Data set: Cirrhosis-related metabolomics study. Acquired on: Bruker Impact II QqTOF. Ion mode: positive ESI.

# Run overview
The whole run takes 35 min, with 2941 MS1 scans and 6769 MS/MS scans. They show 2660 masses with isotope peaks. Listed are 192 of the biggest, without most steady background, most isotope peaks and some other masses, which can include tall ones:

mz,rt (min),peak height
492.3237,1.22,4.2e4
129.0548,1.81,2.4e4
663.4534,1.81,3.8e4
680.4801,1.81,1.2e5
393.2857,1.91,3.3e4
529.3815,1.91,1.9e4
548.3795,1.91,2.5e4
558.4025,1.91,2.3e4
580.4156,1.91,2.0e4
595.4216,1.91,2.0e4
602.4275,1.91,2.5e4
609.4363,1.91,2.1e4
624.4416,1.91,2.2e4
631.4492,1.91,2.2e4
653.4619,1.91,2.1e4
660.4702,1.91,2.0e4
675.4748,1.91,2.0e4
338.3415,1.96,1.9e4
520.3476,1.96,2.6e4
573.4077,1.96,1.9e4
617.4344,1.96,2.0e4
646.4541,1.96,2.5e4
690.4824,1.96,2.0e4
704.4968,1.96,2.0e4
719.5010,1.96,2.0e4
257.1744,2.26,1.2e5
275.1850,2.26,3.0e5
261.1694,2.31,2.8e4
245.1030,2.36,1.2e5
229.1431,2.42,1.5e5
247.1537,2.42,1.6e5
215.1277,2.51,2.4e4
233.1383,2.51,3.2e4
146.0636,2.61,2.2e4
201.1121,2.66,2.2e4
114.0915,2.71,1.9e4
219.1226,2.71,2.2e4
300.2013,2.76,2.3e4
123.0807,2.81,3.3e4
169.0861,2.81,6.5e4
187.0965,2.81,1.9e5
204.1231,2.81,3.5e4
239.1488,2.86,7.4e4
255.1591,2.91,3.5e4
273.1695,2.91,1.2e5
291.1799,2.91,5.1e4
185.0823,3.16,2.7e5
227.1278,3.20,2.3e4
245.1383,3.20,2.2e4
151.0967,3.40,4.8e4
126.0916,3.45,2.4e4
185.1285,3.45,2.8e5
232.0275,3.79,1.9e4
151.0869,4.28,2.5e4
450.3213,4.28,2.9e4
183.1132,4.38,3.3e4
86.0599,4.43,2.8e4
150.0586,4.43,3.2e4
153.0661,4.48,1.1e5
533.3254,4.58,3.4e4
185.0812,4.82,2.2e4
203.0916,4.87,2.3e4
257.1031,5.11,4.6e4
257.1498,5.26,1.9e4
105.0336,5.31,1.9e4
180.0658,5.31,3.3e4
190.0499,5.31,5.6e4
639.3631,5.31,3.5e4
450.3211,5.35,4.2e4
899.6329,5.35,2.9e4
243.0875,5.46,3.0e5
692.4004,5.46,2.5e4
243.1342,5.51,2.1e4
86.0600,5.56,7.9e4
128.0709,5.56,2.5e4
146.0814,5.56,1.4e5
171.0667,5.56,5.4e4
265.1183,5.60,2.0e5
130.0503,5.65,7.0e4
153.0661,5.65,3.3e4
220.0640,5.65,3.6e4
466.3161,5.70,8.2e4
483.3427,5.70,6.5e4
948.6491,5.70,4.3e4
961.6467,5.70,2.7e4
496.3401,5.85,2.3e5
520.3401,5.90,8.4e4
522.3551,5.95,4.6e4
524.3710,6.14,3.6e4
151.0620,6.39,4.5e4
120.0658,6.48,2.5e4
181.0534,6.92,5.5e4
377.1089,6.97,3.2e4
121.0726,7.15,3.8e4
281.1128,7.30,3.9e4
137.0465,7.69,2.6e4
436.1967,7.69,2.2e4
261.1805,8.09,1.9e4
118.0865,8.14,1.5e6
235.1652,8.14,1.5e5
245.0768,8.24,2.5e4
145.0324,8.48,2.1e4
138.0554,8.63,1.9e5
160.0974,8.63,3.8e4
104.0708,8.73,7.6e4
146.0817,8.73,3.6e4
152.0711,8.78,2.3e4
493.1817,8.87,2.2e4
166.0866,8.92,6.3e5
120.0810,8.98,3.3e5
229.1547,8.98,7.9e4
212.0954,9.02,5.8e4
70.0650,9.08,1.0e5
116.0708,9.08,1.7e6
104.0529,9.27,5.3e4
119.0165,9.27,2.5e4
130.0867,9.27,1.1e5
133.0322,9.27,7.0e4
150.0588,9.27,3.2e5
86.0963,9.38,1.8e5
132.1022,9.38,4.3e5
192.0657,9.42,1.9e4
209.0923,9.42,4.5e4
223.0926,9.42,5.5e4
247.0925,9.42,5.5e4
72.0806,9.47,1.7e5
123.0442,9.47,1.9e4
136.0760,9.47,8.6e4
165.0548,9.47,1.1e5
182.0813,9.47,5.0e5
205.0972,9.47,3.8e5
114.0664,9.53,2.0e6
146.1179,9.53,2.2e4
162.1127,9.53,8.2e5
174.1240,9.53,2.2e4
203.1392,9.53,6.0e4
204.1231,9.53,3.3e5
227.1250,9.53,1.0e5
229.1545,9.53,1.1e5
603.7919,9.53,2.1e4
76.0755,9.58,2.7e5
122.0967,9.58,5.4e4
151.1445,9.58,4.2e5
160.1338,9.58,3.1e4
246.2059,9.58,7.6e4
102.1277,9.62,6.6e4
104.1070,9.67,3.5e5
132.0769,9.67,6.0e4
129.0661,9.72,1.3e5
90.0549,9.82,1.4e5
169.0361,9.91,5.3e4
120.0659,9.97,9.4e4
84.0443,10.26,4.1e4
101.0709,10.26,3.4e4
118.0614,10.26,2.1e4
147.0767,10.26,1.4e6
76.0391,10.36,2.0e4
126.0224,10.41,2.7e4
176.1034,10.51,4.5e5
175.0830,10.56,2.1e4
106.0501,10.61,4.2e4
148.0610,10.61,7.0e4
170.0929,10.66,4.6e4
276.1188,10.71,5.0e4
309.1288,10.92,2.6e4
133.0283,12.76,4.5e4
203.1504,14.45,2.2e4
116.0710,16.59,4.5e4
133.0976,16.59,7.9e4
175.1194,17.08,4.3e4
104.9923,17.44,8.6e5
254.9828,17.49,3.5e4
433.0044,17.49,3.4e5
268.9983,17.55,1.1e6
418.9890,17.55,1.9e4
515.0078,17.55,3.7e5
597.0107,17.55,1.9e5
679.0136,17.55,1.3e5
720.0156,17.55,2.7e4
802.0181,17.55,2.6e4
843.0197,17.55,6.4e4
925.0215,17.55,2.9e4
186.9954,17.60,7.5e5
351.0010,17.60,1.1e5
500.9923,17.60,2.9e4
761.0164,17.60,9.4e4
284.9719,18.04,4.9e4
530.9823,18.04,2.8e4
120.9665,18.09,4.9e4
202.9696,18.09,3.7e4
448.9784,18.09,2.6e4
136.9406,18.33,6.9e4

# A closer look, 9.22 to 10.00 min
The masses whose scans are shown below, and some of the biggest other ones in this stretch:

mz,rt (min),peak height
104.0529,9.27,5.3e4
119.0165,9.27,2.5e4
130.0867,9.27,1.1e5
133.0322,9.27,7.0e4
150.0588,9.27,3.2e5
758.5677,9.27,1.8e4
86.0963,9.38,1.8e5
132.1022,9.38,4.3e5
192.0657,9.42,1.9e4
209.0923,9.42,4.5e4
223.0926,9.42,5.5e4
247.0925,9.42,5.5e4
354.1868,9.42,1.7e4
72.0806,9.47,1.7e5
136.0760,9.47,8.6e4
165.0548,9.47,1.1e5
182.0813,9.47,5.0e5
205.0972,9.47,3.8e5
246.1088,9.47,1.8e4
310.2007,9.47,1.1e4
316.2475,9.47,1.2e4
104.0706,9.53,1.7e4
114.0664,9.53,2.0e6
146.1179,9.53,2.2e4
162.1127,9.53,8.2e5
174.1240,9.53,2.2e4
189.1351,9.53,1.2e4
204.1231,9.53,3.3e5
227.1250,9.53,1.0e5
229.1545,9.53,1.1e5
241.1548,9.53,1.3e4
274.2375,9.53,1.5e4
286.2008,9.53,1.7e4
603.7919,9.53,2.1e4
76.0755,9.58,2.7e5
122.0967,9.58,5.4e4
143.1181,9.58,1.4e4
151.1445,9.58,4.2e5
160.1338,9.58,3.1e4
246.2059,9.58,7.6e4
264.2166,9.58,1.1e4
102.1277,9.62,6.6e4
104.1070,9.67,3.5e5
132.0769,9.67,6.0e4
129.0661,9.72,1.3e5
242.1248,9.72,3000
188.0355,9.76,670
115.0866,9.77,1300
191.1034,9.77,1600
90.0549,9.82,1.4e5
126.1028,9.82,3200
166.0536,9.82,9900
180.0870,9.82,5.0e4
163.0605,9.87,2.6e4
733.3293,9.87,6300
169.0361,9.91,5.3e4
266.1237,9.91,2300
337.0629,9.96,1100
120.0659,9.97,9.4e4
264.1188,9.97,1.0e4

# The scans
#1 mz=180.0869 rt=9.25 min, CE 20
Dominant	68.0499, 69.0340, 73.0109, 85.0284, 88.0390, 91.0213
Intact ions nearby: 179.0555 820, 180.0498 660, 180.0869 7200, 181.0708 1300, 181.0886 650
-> Ion formula probably C6H14NO5+. Estimated probability 0.69.
Assigned peaks: 68.0499 C4H6N+ | 69.0340 C4H5O+ | 85.0284 C4H5O2+ | 88.0390 C3H6NO2+
Ranked candidates for C6H13NO5 [M+H]+: 0.12 Kanosamine, NC(C(O)C=O)C(O)C(O)CO | 0.06 2-amino-6-(hydroxymethyl)oxane-3,4,5-triol, NC1OC(CO)C(O)C(O)C1O | 0.05 1-amino-3,4,5,6-tetrahydroxyhexan-2-one, NCC(=O)C(O)C(O)C(O)CO | 0.77 none of these

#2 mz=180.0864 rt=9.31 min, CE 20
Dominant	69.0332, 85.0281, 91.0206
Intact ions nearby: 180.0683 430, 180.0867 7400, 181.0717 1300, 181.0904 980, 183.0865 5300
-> Ion formula probably C6H14NO5+. Estimated probability 0.89.
Assigned peaks: 69.0332 C4H5O+ | 85.0281 C4H5O2+

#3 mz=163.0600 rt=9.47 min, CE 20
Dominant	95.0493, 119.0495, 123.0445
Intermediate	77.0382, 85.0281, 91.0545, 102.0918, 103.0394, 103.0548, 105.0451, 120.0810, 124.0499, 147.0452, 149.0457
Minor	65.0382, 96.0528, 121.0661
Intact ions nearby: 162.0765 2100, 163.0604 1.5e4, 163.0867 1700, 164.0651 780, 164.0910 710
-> Formula candidates: C7H7N4O+, score 0.46.

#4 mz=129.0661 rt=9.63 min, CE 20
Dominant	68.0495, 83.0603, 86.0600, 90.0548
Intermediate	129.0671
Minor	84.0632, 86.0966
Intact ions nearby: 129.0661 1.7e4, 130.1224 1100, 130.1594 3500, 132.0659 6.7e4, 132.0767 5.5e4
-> C5H9N2O2+; most likely C5H8N2O2 as [M+H]+. No structure assigned. Estimated probability 0.83. Likely class: Carboxylic acids and derivatives.
Assigned peaks: 68.0495 C4H6N+ | 83.0603 C4H7N2+ | 86.0600 C4H8NO+ | 90.0548 C3H8NO2+ | 129.0671 C5H9N2O2+ (precursor)
Ranked candidates for C5H8N2O2 [M+H]+: 0.07 2-Amino-4-cyanobutanoic acid, N#CCCC(N)C(=O)O | 0.04 3-methyl-4,5-dihydro-1H-pyrazole-5-carboxylic acid, CC1=NNC(C(=O)O)C1 | 0.04 1,4,5,6-tetrahydropyridazine-6-carboxylic acid, O=C(O)C1CCC=NN1 | 0.85 none of these

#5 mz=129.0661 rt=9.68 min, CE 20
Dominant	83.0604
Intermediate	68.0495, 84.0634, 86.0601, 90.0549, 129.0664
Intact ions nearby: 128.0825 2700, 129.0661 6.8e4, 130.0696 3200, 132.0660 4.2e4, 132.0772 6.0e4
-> C5H9N2O2+; most likely C5H8N2O2 as [M+H]+. No structure assigned. Estimated probability 0.94. Likely class: Carboxylic acids and derivatives.
Assigned peaks: 68.0495 C4H6N+ | 83.0604 C4H7N2+ | 86.0601 C4H8NO+ | 90.0549 C3H8NO2+ | 129.0664 C5H9N2O2+ (precursor)
Ranked candidates for C5H8N2O2 [M+H]+: 0.21 2-Amino-4-cyanobutanoic acid, N#CCCC(N)C(=O)O | 0.07 1,4,5,6-tetrahydropyridazine-6-carboxylic acid, O=C(O)C1CCC=NN1 | 0.05 3-methyl-4,5-dihydro-1H-pyrazole-5-carboxylic acid, CC1=NNC(C(=O)O)C1 | 0.67 none of these

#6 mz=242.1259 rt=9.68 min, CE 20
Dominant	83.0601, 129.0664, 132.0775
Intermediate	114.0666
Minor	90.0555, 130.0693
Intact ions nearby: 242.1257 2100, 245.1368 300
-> C9H16N5O3+; most likely C9H15N5O3 as [M+H]+. No structure assigned. Estimated probability 0.94.
Assigned peaks: 83.0601 C4H7N2+ | 90.0555 C3H8NO2+ | 114.0666 C4H8N3O+ | 129.0664 C5H9N2O2+ | 132.0775 C4H10N3O2+

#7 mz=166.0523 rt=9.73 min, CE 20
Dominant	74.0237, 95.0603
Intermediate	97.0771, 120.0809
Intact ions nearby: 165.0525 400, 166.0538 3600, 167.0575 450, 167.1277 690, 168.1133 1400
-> [M+H]+ of C5H11NO3S, probably Methionine sulfoxide, C[S+]([O-])CCC(N)C(=O)O. This scan alone may not settle the call. Estimated probability 0.80.
Assigned peaks: 74.0237 C2H4NO2+
Ranked candidates for C5H11NO3S [M+H]+: 0.80 Methionine sulfoxide, C[S+]([O-])CCC(N)C(=O)O | 0.20 none of these

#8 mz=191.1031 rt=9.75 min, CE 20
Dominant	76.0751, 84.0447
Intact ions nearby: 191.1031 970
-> C7H15N2O4+; most likely C7H14N2O4 as [M+H]+. No structure assigned. Estimated probability 0.92. Likely class: Carboxylic acids and derivatives. This scan alone may not settle the call.
Assigned peaks: 76.0751 C3H10NO+ | 84.0447 C4H6NO+
Ranked candidates for C7H14N2O4 [M+H]+: 0.37 n5-(2-hydroxyethyl)-l-glutamine, NC(CCC(=O)NCCO)C(=O)O | 0.63 none of these

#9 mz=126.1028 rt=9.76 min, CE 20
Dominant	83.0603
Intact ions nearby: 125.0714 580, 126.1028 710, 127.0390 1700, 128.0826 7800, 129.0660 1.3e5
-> C6H12N3+; most likely C6H11N3 as [M+H]+. No structure assigned. Estimated probability 0.76.
Assigned peaks: 83.0603 C4H7N2+

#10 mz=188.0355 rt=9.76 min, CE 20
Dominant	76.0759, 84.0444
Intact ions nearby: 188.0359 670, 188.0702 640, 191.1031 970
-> [M+Na]+ of C5H11NO3S, probably Methionine sulfoxide, C[S+]([O-])CCC(N)C(=O)O. Estimated probability 0.80. Likely class: Carboxylic acids and derivatives. This ion alone may not settle the call.
Assigned peaks: 76.0759 C3H10NO+ | 84.0444 C4H6NO+

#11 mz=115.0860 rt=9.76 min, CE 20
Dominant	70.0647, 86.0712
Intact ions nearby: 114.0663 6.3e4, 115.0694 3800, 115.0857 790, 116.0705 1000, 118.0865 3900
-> The ion is C5H11N2O+. This scan alone may not settle the call. The spectrum may be mixed.

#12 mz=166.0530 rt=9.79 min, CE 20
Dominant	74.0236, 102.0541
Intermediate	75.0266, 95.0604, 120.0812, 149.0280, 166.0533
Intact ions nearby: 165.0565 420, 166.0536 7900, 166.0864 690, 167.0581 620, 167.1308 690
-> [M+H]+ of Methionine sulfoxide (C5H11NO3S); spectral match. O=C(O)C(N)CCS(C)=O. Compound class: Carboxylic acids and derivatives.
Assigned peaks: 74.0236 C2H4NO2+ | 102.0541 C4H8NO2+ (*CCC(N)C(=O)O) | 149.0280 C5H9O3S+ | 166.0533 C5H12NO3S+ (precursor)

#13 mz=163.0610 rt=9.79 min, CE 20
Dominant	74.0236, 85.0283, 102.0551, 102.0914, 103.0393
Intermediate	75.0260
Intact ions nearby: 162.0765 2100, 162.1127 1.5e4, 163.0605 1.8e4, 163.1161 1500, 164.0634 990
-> The ion is C6H11O5+. This ion alone may not settle the call.

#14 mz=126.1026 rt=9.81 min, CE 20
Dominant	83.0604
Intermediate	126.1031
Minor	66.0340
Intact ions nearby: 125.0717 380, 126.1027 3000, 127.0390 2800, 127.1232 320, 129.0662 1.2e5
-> C6H12N3+; most likely C6H11N3 as [M+H]+. No structure assigned. Estimated probability 0.76.
Assigned peaks: 83.0604 C4H7N2+ | 126.1031 C6H12N3+ (precursor)

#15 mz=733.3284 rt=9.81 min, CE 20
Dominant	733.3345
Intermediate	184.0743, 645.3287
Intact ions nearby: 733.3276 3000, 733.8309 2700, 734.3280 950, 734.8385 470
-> Reads as multiply charged ion. This ion alone may not settle the call. Estimated probability 0.90.

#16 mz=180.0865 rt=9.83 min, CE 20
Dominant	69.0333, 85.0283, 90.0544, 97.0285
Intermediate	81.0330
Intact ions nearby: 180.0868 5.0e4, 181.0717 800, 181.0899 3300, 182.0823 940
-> C6H14NO5+; most likely C6H13NO5 as [M+H]+. No structure assigned. Estimated probability 0.85.
Assigned peaks: 69.0333 C4H5O+ | 81.0330 C5H5O+ | 85.0283 C4H5O2+ | 90.0544 C3H8NO2+ | 97.0285 C5H5O2+
Ranked candidates for C6H13NO5 [M+H]+: 0.15 6-(aminomethyl)oxane-2,3,4,5-tetrol, NCC1OC(O)C(O)C(O)C1O | 0.07 2-amino-6-(hydroxymethyl)oxane-3,4,5-triol, NC1OC(CO)C(O)C(O)C1O | 0.07 2-amino-2-(hydroxymethyl)oxane-3,4,5-triol, NC1(CO)OCC(O)C(O)C1O | 0.71 none of these

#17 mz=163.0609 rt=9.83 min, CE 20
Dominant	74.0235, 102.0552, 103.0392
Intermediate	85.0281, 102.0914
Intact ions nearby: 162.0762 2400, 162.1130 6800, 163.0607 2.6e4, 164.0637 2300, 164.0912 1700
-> The ion is C6H11O5+. This ion alone may not settle the call.

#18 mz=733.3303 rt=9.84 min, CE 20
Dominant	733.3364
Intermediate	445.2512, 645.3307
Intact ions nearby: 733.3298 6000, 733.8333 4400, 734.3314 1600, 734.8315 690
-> Reads as multiply charged ion. This ion alone may not settle the call. Estimated probability 0.90.

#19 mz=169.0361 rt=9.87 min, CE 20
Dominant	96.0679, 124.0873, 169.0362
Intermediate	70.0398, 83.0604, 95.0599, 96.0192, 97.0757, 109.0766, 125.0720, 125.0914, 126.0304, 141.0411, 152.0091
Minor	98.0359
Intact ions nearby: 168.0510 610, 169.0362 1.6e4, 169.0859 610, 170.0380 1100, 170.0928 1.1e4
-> The ion is C5H5N4O3+. Much of the strong signal is not assigned to this ion.

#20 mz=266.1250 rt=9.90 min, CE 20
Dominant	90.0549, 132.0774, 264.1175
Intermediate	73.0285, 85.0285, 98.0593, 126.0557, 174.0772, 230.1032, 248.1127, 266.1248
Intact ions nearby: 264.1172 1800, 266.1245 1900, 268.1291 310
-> C9H18N3O6+; most likely C9H17N3O6 as [M+H]+. No structure assigned. What was isolated is the M+2 isotope of that ion. Estimated probability 0.73.

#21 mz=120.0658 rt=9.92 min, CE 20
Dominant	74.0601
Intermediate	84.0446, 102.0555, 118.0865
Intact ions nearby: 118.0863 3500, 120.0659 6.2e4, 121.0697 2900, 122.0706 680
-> Tentatively threonine, CC(O)C(N)C(=O)O (C4H9NO3, [M+H]+). Estimated probability 0.64. Likely class: Carboxylic acids and derivatives.
Assigned peaks: 74.0601 C3H8NO+ | 84.0446 C4H6NO+ | 102.0555 C4H8NO2+
Ranked candidates for C4H9NO3 [M+H]+: 0.64 threonine, CC(O)C(N)C(=O)O | 0.36 none of these

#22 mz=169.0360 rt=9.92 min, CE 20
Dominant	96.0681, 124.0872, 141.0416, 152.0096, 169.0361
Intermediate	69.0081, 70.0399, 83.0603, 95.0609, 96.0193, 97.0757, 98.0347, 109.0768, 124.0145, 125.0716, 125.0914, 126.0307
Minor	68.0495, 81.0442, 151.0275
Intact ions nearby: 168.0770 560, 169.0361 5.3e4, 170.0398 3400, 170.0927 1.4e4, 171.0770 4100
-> The ion is C5H5N4O3+.

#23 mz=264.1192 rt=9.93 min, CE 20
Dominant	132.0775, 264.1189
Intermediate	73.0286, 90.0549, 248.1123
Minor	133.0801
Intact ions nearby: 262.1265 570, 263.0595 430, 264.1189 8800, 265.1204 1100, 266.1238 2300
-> C9H18N3O6+; most likely C9H17N3O6 as [M+H]+. No structure assigned. Estimated probability 0.91. Likely class: Carboxylic acids and derivatives.
Assigned peaks: 73.0286 C3H5O2+ | 90.0549 C3H8NO2+ | 132.0775 C4H10N3O2+ | 264.1189 C9H18N3O6+ (precursor)
Ranked candidates for C9H17N3O6 [M+H]+: 0.50 Creatine riboside, CN(CC(=O)O)C(N)=NC1OC(CO)C(O)C1O | 0.03 CN(CC(=O)OC1OCC(O)C(O)C1O)C(=N)N (in silico) | 0.47 none of these

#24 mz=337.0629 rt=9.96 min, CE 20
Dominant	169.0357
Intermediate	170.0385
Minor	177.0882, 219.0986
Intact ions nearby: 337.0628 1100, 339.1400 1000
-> [2M+H]+ of C5H4N4O3; a weak lead is Uric acid, O=c1[nH]c(=O)c2[nH]c(O)nc2[nH]1 or something close to it. This ion alone may not settle the call. Estimated probability 0.51.
Assigned peaks: 169.0357 C5H5N4O3+

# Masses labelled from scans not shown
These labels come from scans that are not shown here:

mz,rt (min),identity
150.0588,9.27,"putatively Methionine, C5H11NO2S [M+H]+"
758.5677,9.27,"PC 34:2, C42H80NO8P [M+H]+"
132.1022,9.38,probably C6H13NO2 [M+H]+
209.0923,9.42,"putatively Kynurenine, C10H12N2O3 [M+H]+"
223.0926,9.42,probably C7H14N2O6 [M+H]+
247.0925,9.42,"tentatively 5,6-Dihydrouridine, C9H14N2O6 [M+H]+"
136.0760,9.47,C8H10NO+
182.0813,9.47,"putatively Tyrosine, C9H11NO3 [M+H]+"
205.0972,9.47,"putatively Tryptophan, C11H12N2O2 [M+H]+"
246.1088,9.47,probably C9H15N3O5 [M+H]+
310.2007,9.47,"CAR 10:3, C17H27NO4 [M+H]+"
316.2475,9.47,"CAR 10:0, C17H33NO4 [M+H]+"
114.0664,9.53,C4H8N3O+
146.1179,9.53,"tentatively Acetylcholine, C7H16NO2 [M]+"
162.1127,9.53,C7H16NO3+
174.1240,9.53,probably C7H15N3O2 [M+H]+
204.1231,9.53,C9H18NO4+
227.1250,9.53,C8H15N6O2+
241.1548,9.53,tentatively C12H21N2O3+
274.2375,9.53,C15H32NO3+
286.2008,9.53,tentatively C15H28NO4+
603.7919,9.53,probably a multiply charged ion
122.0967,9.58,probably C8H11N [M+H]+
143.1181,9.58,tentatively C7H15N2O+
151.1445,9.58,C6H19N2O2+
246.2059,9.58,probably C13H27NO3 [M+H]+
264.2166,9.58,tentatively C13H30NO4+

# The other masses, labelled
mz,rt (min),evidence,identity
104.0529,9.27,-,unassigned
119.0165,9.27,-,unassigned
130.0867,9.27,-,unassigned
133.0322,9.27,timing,probably [M+H-NH3]+ of the molecule that gives 150.0588 (putatively Methionine)
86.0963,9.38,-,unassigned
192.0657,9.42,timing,probably [M+H-NH3]+ of the molecule that gives 209.0923 (putatively Kynurenine)
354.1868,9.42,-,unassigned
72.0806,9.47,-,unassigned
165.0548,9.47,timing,probably [M+H-NH3]+ of the molecule that gives 182.0813 (putatively Tyrosine)
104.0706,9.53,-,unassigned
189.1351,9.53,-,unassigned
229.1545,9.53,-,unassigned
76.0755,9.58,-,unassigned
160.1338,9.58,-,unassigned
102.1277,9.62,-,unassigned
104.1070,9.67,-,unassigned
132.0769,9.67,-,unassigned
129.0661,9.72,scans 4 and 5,probably C5H8N2O2 [M+H]+
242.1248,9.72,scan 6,probably C9H15N5O3 [M+H]+
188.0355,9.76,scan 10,"likely Methionine sulfoxide, C5H11NO3S [M+Na]+"
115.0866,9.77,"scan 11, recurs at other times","probably C5H11N2O+ (the spectrum may be mixed) (perhaps background, or a peak's tail)"
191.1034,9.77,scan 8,probably C7H14N2O4 [M+H]+
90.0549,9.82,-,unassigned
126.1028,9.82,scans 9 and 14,probably C6H11N3 [M+H]+
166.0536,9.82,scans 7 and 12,"likely Methionine sulfoxide, C5H11NO3S [M+H]+"
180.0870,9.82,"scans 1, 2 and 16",probably C6H13NO5 [M+H]+
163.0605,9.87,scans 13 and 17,probably C6H11O5+
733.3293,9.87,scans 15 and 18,probably a multiply charged ion
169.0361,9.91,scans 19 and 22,probably C5H5N4O3+ (the spectrum may be mixed)
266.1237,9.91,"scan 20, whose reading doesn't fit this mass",unassigned
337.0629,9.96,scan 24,"tentatively Uric acid or an isomer, C5H4N4O3 [2M+H]+"
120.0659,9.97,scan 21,"tentatively threonine, C4H9NO3 [M+H]+"
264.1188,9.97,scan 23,probably C9H17N3O6 [M+H]+

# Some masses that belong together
- At 9.27 min, 2 masses probably come from one molecule, putatively Methionine (C5H11NO2S): 150.0588 [M+H]+ and 133.0322 [M+H-NH3]+.
- At 9.42 min, 2 masses probably come from one molecule, putatively Kynurenine (C10H12N2O3): 209.0923 [M+H]+ and 192.0657 [M+H-NH3]+.
- At 9.47 min, 2 masses probably come from one molecule, putatively Tyrosine (C9H11NO3): 182.0813 [M+H]+ and 165.0548 [M+H-NH3]+.